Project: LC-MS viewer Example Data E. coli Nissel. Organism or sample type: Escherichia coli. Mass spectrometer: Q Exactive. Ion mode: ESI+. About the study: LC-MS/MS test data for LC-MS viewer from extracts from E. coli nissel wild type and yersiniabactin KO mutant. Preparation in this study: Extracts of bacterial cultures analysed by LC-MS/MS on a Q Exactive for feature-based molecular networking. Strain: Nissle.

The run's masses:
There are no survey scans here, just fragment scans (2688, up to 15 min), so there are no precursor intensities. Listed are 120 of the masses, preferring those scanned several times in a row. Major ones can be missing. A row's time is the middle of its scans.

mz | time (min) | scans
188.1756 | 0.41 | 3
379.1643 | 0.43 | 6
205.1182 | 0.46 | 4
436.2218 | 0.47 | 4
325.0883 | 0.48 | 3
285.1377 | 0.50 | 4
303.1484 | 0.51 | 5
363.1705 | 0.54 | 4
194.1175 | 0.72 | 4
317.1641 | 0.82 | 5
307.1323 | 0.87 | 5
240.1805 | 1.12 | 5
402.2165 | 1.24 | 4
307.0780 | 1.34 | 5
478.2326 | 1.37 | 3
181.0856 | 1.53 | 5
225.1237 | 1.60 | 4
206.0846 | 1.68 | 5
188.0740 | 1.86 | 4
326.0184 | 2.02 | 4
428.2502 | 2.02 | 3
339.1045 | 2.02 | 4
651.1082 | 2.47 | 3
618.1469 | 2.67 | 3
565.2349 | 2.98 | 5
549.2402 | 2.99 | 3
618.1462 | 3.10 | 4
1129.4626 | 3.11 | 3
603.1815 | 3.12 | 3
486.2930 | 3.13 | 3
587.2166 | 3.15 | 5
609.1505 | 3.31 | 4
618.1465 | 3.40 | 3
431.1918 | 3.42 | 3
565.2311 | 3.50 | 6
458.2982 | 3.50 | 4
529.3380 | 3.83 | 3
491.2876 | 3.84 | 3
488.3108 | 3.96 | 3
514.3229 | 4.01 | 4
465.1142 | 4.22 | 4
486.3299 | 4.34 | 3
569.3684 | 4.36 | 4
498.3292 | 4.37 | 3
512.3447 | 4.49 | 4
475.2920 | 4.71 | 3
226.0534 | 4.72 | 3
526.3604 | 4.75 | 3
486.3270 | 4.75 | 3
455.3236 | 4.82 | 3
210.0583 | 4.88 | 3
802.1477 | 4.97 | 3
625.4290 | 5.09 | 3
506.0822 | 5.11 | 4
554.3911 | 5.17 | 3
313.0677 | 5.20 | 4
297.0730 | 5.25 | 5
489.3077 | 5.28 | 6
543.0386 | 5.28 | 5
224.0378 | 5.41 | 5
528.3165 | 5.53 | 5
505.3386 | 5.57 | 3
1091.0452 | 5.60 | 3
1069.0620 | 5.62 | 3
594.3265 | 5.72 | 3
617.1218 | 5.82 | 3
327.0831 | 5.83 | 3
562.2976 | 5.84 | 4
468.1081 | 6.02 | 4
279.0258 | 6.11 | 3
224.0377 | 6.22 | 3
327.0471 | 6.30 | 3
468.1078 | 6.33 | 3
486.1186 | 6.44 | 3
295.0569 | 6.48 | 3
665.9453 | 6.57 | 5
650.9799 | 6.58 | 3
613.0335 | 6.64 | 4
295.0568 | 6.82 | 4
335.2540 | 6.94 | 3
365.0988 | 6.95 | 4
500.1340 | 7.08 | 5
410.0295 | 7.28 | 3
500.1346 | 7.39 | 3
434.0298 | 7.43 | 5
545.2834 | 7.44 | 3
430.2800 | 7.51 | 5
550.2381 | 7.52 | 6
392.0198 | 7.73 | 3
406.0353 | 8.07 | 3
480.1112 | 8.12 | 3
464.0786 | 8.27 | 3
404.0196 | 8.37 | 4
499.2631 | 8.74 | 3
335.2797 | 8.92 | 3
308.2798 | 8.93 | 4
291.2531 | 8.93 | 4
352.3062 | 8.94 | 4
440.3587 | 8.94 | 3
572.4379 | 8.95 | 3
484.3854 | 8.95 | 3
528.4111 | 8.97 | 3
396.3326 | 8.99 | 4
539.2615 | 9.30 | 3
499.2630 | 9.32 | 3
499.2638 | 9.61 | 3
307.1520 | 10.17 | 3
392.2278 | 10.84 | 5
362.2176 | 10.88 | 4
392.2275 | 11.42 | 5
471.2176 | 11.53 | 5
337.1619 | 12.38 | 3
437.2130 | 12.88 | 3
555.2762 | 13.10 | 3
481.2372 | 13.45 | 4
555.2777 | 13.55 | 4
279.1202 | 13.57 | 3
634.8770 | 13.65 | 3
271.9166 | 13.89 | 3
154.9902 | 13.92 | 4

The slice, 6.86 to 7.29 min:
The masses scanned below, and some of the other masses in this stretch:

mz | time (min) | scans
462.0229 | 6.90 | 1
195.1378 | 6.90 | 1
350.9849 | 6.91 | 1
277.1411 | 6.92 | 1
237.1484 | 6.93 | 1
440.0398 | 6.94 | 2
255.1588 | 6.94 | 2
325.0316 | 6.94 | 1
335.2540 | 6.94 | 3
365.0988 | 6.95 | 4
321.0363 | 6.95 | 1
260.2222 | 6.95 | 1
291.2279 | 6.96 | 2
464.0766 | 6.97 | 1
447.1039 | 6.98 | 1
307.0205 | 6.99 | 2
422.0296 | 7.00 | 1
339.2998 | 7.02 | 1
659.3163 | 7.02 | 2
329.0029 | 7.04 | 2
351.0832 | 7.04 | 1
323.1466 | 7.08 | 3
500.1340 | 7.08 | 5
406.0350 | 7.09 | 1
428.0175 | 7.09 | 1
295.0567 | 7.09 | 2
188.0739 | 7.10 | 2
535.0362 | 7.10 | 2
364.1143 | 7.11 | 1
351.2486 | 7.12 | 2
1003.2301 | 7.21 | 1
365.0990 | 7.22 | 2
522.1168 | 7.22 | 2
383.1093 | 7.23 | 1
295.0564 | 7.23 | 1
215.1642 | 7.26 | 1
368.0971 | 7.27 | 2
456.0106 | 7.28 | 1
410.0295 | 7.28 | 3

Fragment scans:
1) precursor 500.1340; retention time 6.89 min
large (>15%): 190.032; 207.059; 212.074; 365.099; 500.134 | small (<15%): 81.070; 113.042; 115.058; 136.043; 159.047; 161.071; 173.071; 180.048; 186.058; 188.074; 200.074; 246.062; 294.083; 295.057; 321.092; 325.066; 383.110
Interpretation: Likely formula C21H29N3O5S3 ([M+H]+, ion C21H30N3O5S3+). (p = 0.75).
Assigned peaks: 81.070 = C6H9+; 113.042 = C6H9S+; 136.043 = C4H10NO2S+; 159.047 = C7H11O2S+; 161.071 = C9H9N2O+; 173.071 = C10H9N2O+; 180.048 = C9H10NOS+; 186.058 = C8H12NO2S+; 190.032 = C10H8NOS+; 200.074 = C9H14NO2S+; 207.059 = C10H11N2OS+; 212.074 = C10H14NO2S+; 294.083 = C11H20NO4S2+; 295.057 = C13H15N2O2S2+; 365.099 = C17H21N2O3S2+ (loss of C4H9NO2S); 383.110 = C17H23N2O4S2+ (loss of C4H7NOS); 500.134 = C21H30N3O5S3+ precursor

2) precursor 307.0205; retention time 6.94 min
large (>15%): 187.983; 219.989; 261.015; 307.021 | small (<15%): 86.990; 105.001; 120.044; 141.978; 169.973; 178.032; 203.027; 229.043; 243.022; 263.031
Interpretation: Ion formula C13H11N2O3S2+; adduct and structure open. (p = 1.00). Class: Carboxylic acids and derivatives.
Assigned peaks: 120.044 = C7H6NO+ (loss of C6H5NO2S2); 187.983 = C6H6NO2S2+ (loss of C7H5NO); 203.027 = C10H7N2OS+ (loss of C3H4O2S); 219.989 = C10H6NOS2+ (loss of C3H5NO2); 261.015 = C12H9N2OS2+ (loss of CH2O2); 307.021 = C13H11N2O3S2+ precursor

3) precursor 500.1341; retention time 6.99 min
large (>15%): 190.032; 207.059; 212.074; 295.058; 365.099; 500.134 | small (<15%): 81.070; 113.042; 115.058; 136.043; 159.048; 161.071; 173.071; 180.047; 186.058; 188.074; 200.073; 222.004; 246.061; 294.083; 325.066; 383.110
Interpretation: Likely formula C21H29N3O5S3 ([M+H]+, ion C21H30N3O5S3+). (p = 0.75).
Assigned peaks: 81.070 = C6H9+; 113.042 = C6H9S+; 136.043 = C4H10NO2S+; 159.048 = C7H11O2S+; 161.071 = C9H9N2O+; 173.071 = C10H9N2O+; 180.047 = C9H10NOS+; 186.058 = C8H12NO2S+; 188.074 = C8H14NO2S+; 190.032 = C10H8NOS+; 200.073 = C9H14NO2S+; 207.059 = C10H11N2OS+; 212.074 = C10H14NO2S+; 294.083 = C11H20NO4S2+; 295.058 = C13H15N2O2S2+; 365.099 = C17H21N2O3S2+ (loss of C4H9NO2S); 383.110 = C17H23N2O4S2+ (loss of C4H7NOS); 500.134 = C21H30N3O5S3+ precursor

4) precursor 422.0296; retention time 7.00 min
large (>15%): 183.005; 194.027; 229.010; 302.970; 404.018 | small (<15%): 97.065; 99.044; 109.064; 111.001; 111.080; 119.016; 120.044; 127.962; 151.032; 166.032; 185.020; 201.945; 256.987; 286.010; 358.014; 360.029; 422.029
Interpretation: Likely formula C17H15N3O4S3 ([M+H]+, ion C17H16N3O4S3+). (p = 0.95).
Assigned peaks: 97.065 = C6H9O+; 111.001 = C4H3N2S+; 120.044 = C7H6NO+; 127.962 = C4H2NS2+; 183.005 = C7H7N2S2+; 185.020 = C7H9N2S2+; 194.027 = C9H8NO2S+; 256.987 = C9H9N2OS3+ (loss of C8H7NO3); 286.010 = C13H8N3OS2+ (loss of C4H8O3S); 302.970 = C10H9NO4S3+•; 358.014 = C16H12N3OS3+ (loss of CH2O2 + H2O); 360.029 = C16H14N3OS3+ (loss of CH2O3); 404.018 = C17H14N3O3S3+ (loss of H2O); 422.029 = C17H16N3O4S3+ precursor

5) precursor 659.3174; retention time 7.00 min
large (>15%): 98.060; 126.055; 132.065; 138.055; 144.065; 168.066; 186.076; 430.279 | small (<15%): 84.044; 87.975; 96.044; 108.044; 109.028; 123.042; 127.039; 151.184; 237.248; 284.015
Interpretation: Fragments with one fitting formula: 168.066 C8H10NO3+, 144.065 C6H10NO3+, 138.055 C7H8NO2+, 132.065 C5H10NO3+, 126.055 C6H8NO2+, 98.060 C5H8NO+, 84.044 C4H6NO+. Formula candidates: C34H47N2O11+ 0.18. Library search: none.

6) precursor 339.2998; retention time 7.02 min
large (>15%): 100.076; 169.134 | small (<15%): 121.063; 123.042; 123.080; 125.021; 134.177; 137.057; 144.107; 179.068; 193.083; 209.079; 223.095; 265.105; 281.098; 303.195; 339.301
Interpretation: Ion formula C20H39N2O2+; adduct and structure open. (p = 0.98).
Assigned peaks: 100.076 = C5H10NO+; 169.134 = C9H17N2O+ (loss of C11H22O); 339.301 = C20H39N2O2+ precursor

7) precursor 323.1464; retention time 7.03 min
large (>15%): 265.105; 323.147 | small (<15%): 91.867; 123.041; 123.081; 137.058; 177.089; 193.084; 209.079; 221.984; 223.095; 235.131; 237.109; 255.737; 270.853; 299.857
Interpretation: Likely formula C15H24O6 ([M+Na]+, ion C15H24NaO6+). (p = 0.94).
Possible structures for C15H24O6 [M+Na]+ (probability): C=CCOC1C(C2COC(C)(C)O2)OC2OC(C)(C)OC21 (6%); C=CCC1(O)C(C2COC(C)(C)O2)OC2OC(C)(C)OC21 (6%); C=CC1(O)C2OC(C)(C)OC2OC1(C)C1COC(C)(C)O1 (3%); not listed (85%)
Assigned peaks: 123.041 = C5H8NaO2+; 123.081 = C8H11O+; 137.058 = C6H10NaO2+ (loss of C9H14O4); 177.089 = C9H14NaO2+ (loss of C6H10O4); 193.084 = C9H14NaO3+ (loss of C6H10O3); 209.079 = C9H14NaO4+ (loss of C6H10O2); 223.095 = C10H16NaO4+ (loss of C5H8O2); 235.131 = C12H20NaO3+ (loss of C3H4O3); 237.109 = C11H18NaO4+ (loss of C4H6O2); 265.105 = C12H18NaO5+ (loss of C3H6O); 323.147 = C15H24NaO6+ precursor

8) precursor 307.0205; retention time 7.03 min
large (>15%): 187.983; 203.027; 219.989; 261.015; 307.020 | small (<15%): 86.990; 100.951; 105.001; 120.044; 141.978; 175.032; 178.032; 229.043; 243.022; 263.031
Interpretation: Ion formula C13H11N2O3S2+; adduct and structure open. (p = 1.00). Class: Carboxylic acids and derivatives.
Assigned peaks: 86.990 = C3H3OS+; 105.001 = C3H5O2S+; 141.978 = C5H4NS2+ (loss of C8H7NO3); 187.983 = C6H6NO2S2+ (loss of C7H5NO); 203.027 = C10H7N2OS+ (loss of C3H4O2S); 219.989 = C10H6NOS2+ (loss of C3H5NO2); 229.043 = C12H9N2OS+ (loss of CH2O2S); 261.015 = C12H9N2OS2+ (loss of CH2O2); 307.020 = C13H11N2O3S2+ precursor

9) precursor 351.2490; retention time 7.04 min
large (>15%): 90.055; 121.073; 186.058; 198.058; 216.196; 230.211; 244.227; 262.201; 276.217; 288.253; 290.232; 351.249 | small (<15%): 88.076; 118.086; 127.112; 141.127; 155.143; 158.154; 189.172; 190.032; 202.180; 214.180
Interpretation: Tentative composition C16H35N2O6+. (p = 0.73).
Assigned peaks: 88.076 = C4H10NO+; 90.055 = C3H8NO2+; 118.086 = C5H12NO2+; 127.112 = C8H15O+; 141.127 = C9H17O+; 155.143 = C10H19O+ (loss of C6H16N2O5); 158.154 = C9H20NO+ (loss of C7H15NO5); 202.180 = C11H24NO2+ (loss of C5H11NO4); 214.180 = C12H24NO2+ (loss of C4H11NO4); 216.196 = C12H26NO2+ (loss of C4H9NO4); 230.211 = C13H28NO2+ (loss of C3H7NO4); 244.227 = C14H30NO2+ (loss of C2H5NO4); 262.201 = C13H28NO4+ (loss of C3H7NO2); 276.217 = C14H30NO4+ (loss of C2H5NO2); 290.232 = C15H32NO4+ (loss of CH3NO2); 351.249 = C16H35N2O6+ precursor

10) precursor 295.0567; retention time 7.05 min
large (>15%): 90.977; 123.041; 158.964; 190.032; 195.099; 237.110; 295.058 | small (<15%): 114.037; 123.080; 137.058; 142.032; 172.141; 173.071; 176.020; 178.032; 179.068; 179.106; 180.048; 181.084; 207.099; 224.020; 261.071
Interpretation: Ion formula C13H15N2O2S2+; adduct and structure open. A better scan would help confirm this.

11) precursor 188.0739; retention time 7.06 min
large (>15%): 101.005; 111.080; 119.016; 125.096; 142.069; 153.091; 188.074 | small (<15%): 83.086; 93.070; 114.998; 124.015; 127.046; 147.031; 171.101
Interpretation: Likely formula C8H13NO2S ([M+H]+, ion C8H14NO2S+). (p = 0.75).
Possible structures for C8H13NO2S [M+H]+ (probability): 4-methyl-2-propan-2-yl-5H-1,3-thiazole-4-carboxylic acid, CC(C)C1=NC(C)(C(=O)O)CS1 (11%); not listed (89%)
Assigned peaks: 83.086 = C6H11+ (loss of C2H3NO2S); 93.070 = C7H9+ (loss of CH5NO2S); 101.005 = C4H5OS+ (loss of C4H9NO); 111.080 = C7H11O+ (loss of CH3NOS); 119.016 = C4H7O2S+ (loss of C4H7N); 125.096 = C8H13O+ (loss of HNOS); 142.069 = C7H12NS+ (loss of CH2O2); 188.074 = C8H14NO2S+ precursor

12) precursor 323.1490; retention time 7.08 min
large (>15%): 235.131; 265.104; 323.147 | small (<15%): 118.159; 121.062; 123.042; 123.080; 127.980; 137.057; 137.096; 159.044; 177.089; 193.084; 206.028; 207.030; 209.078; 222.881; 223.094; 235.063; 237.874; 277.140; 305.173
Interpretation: Fragments with one fitting formula: 137.096 C9H13O+, 123.080 C8H11O+. No confident formula. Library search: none.

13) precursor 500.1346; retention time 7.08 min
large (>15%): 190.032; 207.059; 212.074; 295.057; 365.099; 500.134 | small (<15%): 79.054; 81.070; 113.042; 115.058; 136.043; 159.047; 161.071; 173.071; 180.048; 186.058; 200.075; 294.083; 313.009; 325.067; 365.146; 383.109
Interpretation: Likely formula C21H29N3O5S3 ([M+H]+, ion C21H30N3O5S3+). (p = 0.75).
Assigned peaks: 81.070 = C6H9+; 113.042 = C6H9S+; 136.043 = C4H10NO2S+; 159.047 = C7H11O2S+; 161.071 = C9H9N2O+; 173.071 = C10H9N2O+; 180.048 = C9H10NOS+; 186.058 = C8H12NO2S+; 190.032 = C10H8NOS+; 200.075 = C9H14NO2S+; 207.059 = C10H11N2OS+; 212.074 = C10H14NO2S+; 294.083 = C11H20NO4S2+; 295.057 = C13H15N2O2S2+; 365.099 = C17H21N2O3S2+ (loss of C4H9NO2S); 500.134 = C21H30N3O5S3+ precursor

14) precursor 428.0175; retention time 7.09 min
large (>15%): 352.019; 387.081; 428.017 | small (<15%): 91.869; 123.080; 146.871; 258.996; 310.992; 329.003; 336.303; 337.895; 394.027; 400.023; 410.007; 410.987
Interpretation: Likely formula C17H15N3O3S3 ([M+Na]+, ion C17H15N3NaO3S3+). Another ion of the same compound would help confirm this. (p = 0.73).
Assigned peaks: 123.080 = C8H11O+; 310.992 = C13H8N2NaO2S2+ (loss of C4H7NOS); 329.003 = C13H10N2NaO3S2+ (loss of C4H5NS); 352.019 = C15H11N3NaO2S2+ (loss of C2H4OS); 394.027 = C17H13N3NaO3S2+ (loss of H2S); 400.023 = C16H15N3NaO2S3+ (loss of CO); 410.007 = C17H13N3NaO2S3+ (loss of H2O); 428.017 = C17H15N3NaO3S3+ precursor

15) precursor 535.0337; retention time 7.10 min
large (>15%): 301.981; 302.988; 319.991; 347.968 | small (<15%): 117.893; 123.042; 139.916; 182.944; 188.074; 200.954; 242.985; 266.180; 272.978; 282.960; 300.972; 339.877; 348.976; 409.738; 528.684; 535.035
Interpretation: Likely inorganic or metal-containing ion. (p = 0.80)

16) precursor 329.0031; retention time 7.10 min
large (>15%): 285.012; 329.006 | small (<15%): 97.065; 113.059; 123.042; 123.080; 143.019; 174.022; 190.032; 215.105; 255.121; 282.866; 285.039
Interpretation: Precursor loses CO2 to 285.012. Fragments with one fitting formula: 97.065 C6H9O+. No confident formula. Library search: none.

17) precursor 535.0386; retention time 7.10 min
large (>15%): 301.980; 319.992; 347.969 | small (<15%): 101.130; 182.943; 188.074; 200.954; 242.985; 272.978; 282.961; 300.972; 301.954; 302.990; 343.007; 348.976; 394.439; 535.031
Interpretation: Likely inorganic or metal-containing ion. (p = 0.80)

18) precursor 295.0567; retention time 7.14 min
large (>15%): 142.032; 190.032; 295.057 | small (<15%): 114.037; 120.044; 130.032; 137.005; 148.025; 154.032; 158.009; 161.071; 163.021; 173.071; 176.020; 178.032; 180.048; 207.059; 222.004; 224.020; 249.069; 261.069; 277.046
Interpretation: Likely formula C13H14N2O2S2 ([M+H]+, ion C13H15N2O2S2+). (p = 0.95).
Possible structures for C13H14N2O2S2 [M+H]+ (probability): O=CC1CSC(C2CSC(c3ccccc3O)=N2)N1 (in silico) (20%); not listed (80%)
Assigned peaks: 114.037 = C5H8NS+ (loss of C8H7NO2S); 142.032 = C6H8NOS+ (loss of C7H7NOS); 173.071 = C10H9N2O+ (loss of C3H6OS2); 176.020 = C6H10NOS2+ (loss of C7H5NO); 190.032 = C10H8NOS+ (loss of C3H7NOS); 224.020 = C10H10NOS2+ (loss of C3H5NO); 261.069 = C13H13N2O2S+ (loss of H2S); 295.057 = C13H15N2O2S2+ precursor

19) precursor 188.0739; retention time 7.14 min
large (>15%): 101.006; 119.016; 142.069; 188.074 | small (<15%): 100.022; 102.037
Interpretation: Ion formula C8H14NO2S+; adduct and structure open. (p = 1.00).
Possible structures for C8H13NO2S [M+H]+ (probability): 4-methyl-2-propan-2-yl-5H-1,3-thiazole-4-carboxylic acid, CC(C)C1=NC(C)(C(=O)O)CS1 (14%); CCCC1=NC(C)(C(=O)O)CS1 (in silico) (6%); not listed (80%)
Assigned peaks: 101.006 = C4H5OS+ (loss of C4H9NO); 119.016 = C4H7O2S+ (loss of C4H7N); 142.069 = C7H12NS+ (loss of CH2O2); 188.074 = C8H14NO2S+ precursor

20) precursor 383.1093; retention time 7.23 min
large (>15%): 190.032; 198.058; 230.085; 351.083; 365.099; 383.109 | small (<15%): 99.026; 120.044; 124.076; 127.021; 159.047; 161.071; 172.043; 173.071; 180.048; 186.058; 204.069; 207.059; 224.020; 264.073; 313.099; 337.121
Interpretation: Likely formula C17H22N2O4S2 ([M+H]+, ion C17H23N2O4S2+). (p = 0.99).
Possible structures for C17H22N2O4S2 [M+H]+ (probability): COC(=O)CCC(O)C1CSC(C2CSC(c3ccccc3O)=N2)N1 (in silico) (11%); COC(=O)C(C)C(O)C1CSC(C2CSC(c3ccccc3O)=N2)N1 (in silico) (7%); not listed (82%)
Assigned peaks: 124.076 = C7H10NO+; 173.071 = C10H9N2O+; 180.048 = C9H10NOS+; 190.032 = C10H8NOS+ (loss of C7H15NO3S); 198.058 = C9H12NO2S+ (loss of C8H11NO2S); 204.069 = C8H14NO3S+ (loss of C9H9NOS); 230.085 = C10H16NO3S+ (loss of C7H7NOS); 351.083 = C16H19N2O3S2+ (loss of CH4O); 365.099 = C17H21N2O3S2+ (loss of H2O); 383.109 = C17H23N2O4S2+ precursor

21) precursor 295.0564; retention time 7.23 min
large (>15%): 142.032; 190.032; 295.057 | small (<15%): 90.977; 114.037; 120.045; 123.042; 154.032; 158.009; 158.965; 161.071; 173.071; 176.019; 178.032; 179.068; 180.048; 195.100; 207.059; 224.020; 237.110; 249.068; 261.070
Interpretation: Likely formula C13H14N2O2S2 ([M+H]+, ion C13H15N2O2S2+). A better scan would help confirm this. (p = 0.84).
Possible structures for C13H14N2O2S2 [M+H]+ (probability): O=CC1CSC(C2CSC(c3ccccc3O)=N2)N1 (in silico) (17%); not listed (83%)
Assigned peaks: 114.037 = C5H8NS+ (loss of C8H7NO2S); 142.032 = C6H8NOS+ (loss of C7H7NOS); 173.071 = C10H9N2O+ (loss of C3H6OS2); 176.019 = C6H10NOS2+ (loss of C7H5NO); 190.032 = C10H8NOS+ (loss of C3H7NOS); 224.020 = C10H10NOS2+ (loss of C3H5NO); 261.070 = C13H13N2O2S+ (loss of H2S); 295.057 = C13H15N2O2S2+ precursor

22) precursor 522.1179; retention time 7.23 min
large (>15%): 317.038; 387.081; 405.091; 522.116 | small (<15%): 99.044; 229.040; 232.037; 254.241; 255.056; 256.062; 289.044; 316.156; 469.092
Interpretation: Likely formula C21H29N3O5S3 ([M+Na]+, ion C21H29N3NaO5S3+). (p = 0.89). Class: Carboxylic acids and derivatives.
Assigned peaks: 256.062 = C9H15NNaO4S+; 289.044 = C12H14N2NaOS2+; 317.038 = C13H14N2NaO2S2+; 387.081 = C17H20N2NaO3S2+ (loss of C4H9NO2S); 405.091 = C17H22N2NaO4S2+ (loss of C4H7NOS); 522.116 = C21H29N3NaO5S3+ precursor

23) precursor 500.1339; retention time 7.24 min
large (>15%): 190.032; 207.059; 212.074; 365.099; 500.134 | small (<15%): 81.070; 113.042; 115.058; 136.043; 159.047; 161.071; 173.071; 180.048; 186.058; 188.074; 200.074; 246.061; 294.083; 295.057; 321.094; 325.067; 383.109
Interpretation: Likely formula C21H29N3O5S3 ([M+H]+, ion C21H30N3O5S3+). (p = 0.75).
Assigned peaks: 81.070 = C6H9+; 113.042 = C6H9S+; 136.043 = C4H10NO2S+; 159.047 = C7H11O2S+; 161.071 = C9H9N2O+; 173.071 = C10H9N2O+; 180.048 = C9H10NOS+; 186.058 = C8H12NO2S+; 190.032 = C10H8NOS+; 200.074 = C9H14NO2S+; 207.059 = C10H11N2OS+; 212.074 = C10H14NO2S+; 294.083 = C11H20NO4S2+; 295.057 = C13H15N2O2S2+; 365.099 = C17H21N2O3S2+ (loss of C4H9NO2S); 383.109 = C17H23N2O4S2+ (loss of C4H7NOS); 500.134 = C21H30N3O5S3+ precursor

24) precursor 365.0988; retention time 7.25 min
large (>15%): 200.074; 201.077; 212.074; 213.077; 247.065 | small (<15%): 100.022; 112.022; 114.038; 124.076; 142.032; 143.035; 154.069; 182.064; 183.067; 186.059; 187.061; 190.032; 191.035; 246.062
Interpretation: Ion formula C17H21N2O3S2+; adduct and structure open. Another ion of the same compound would help confirm this. (p = 0.95).
Assigned peaks: 182.064 = C9H12NOS+ (loss of C8H9NO2S); 190.032 = C10H8NOS+ (loss of C7H13NO2S); 200.074 = C9H14NO2S+ (loss of C8H7NOS); 201.077 = C10H17S2+ (loss of C7H4N2O3); 212.074 = C10H14NO2S+ (loss of C7H7NOS); 213.077 = C11H17S2+ (loss of C6H4N2O3); 246.062 = C10H16NO2S2+ (loss of C7H5NO)

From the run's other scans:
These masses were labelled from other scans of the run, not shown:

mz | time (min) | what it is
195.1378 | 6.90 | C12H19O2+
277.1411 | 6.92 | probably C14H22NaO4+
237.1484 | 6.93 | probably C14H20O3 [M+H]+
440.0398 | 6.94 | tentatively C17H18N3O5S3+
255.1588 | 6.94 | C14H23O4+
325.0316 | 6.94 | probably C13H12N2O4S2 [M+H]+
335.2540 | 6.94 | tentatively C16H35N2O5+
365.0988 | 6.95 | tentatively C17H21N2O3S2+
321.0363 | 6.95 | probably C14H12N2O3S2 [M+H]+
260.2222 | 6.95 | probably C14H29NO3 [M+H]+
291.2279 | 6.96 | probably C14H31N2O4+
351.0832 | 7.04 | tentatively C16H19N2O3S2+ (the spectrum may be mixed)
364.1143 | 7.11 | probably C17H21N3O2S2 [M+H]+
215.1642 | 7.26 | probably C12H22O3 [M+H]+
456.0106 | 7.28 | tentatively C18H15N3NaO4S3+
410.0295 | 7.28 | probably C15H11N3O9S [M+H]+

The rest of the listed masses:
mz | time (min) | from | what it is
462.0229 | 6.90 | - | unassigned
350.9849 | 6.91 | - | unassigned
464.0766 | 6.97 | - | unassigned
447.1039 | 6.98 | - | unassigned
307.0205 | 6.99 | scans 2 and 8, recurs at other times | C13H11N2O3S2+ (perhaps background, or a peak's tail)
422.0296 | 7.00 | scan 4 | probably C17H15N3O4S3 [M+H]+
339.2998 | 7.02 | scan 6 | C20H39N2O2+
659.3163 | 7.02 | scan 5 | unassigned
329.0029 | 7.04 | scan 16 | unassigned
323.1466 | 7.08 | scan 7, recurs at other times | probably C15H24O6 [M+Na]+ (perhaps background, or a peak's tail)
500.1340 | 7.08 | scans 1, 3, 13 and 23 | probably C21H29N3O5S3 [M+H]+
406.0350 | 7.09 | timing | probably [M+H]+ of the molecule that gives 428.0175 (C17H15N3O3S3)
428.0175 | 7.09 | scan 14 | probably C17H15N3O3S3 [M+Na]+
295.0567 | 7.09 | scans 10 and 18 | probably C13H14N2O2S2 [M+H]+
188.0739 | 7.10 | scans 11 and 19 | probably C8H13NO2S [M+H]+
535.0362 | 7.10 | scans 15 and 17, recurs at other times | probably an inorganic or metal-containing ion (perhaps background, or a peak's tail)
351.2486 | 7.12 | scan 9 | tentatively C16H35N2O6+
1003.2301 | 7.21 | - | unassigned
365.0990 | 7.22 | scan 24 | probably C17H21N2O3S2+
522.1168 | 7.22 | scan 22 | probably C21H29N3O5S3 [M+Na]+
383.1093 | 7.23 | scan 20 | probably C17H22N2O4S2 [M+H]+
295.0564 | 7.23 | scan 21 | probably C13H14N2O2S2 [M+H]+
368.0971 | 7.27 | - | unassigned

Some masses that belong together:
- At 7.09 min, 2 masses probably come from one molecule, C17H15N3O3S3: 428.0175 [M+Na]+ and 406.0350 [M+H]+.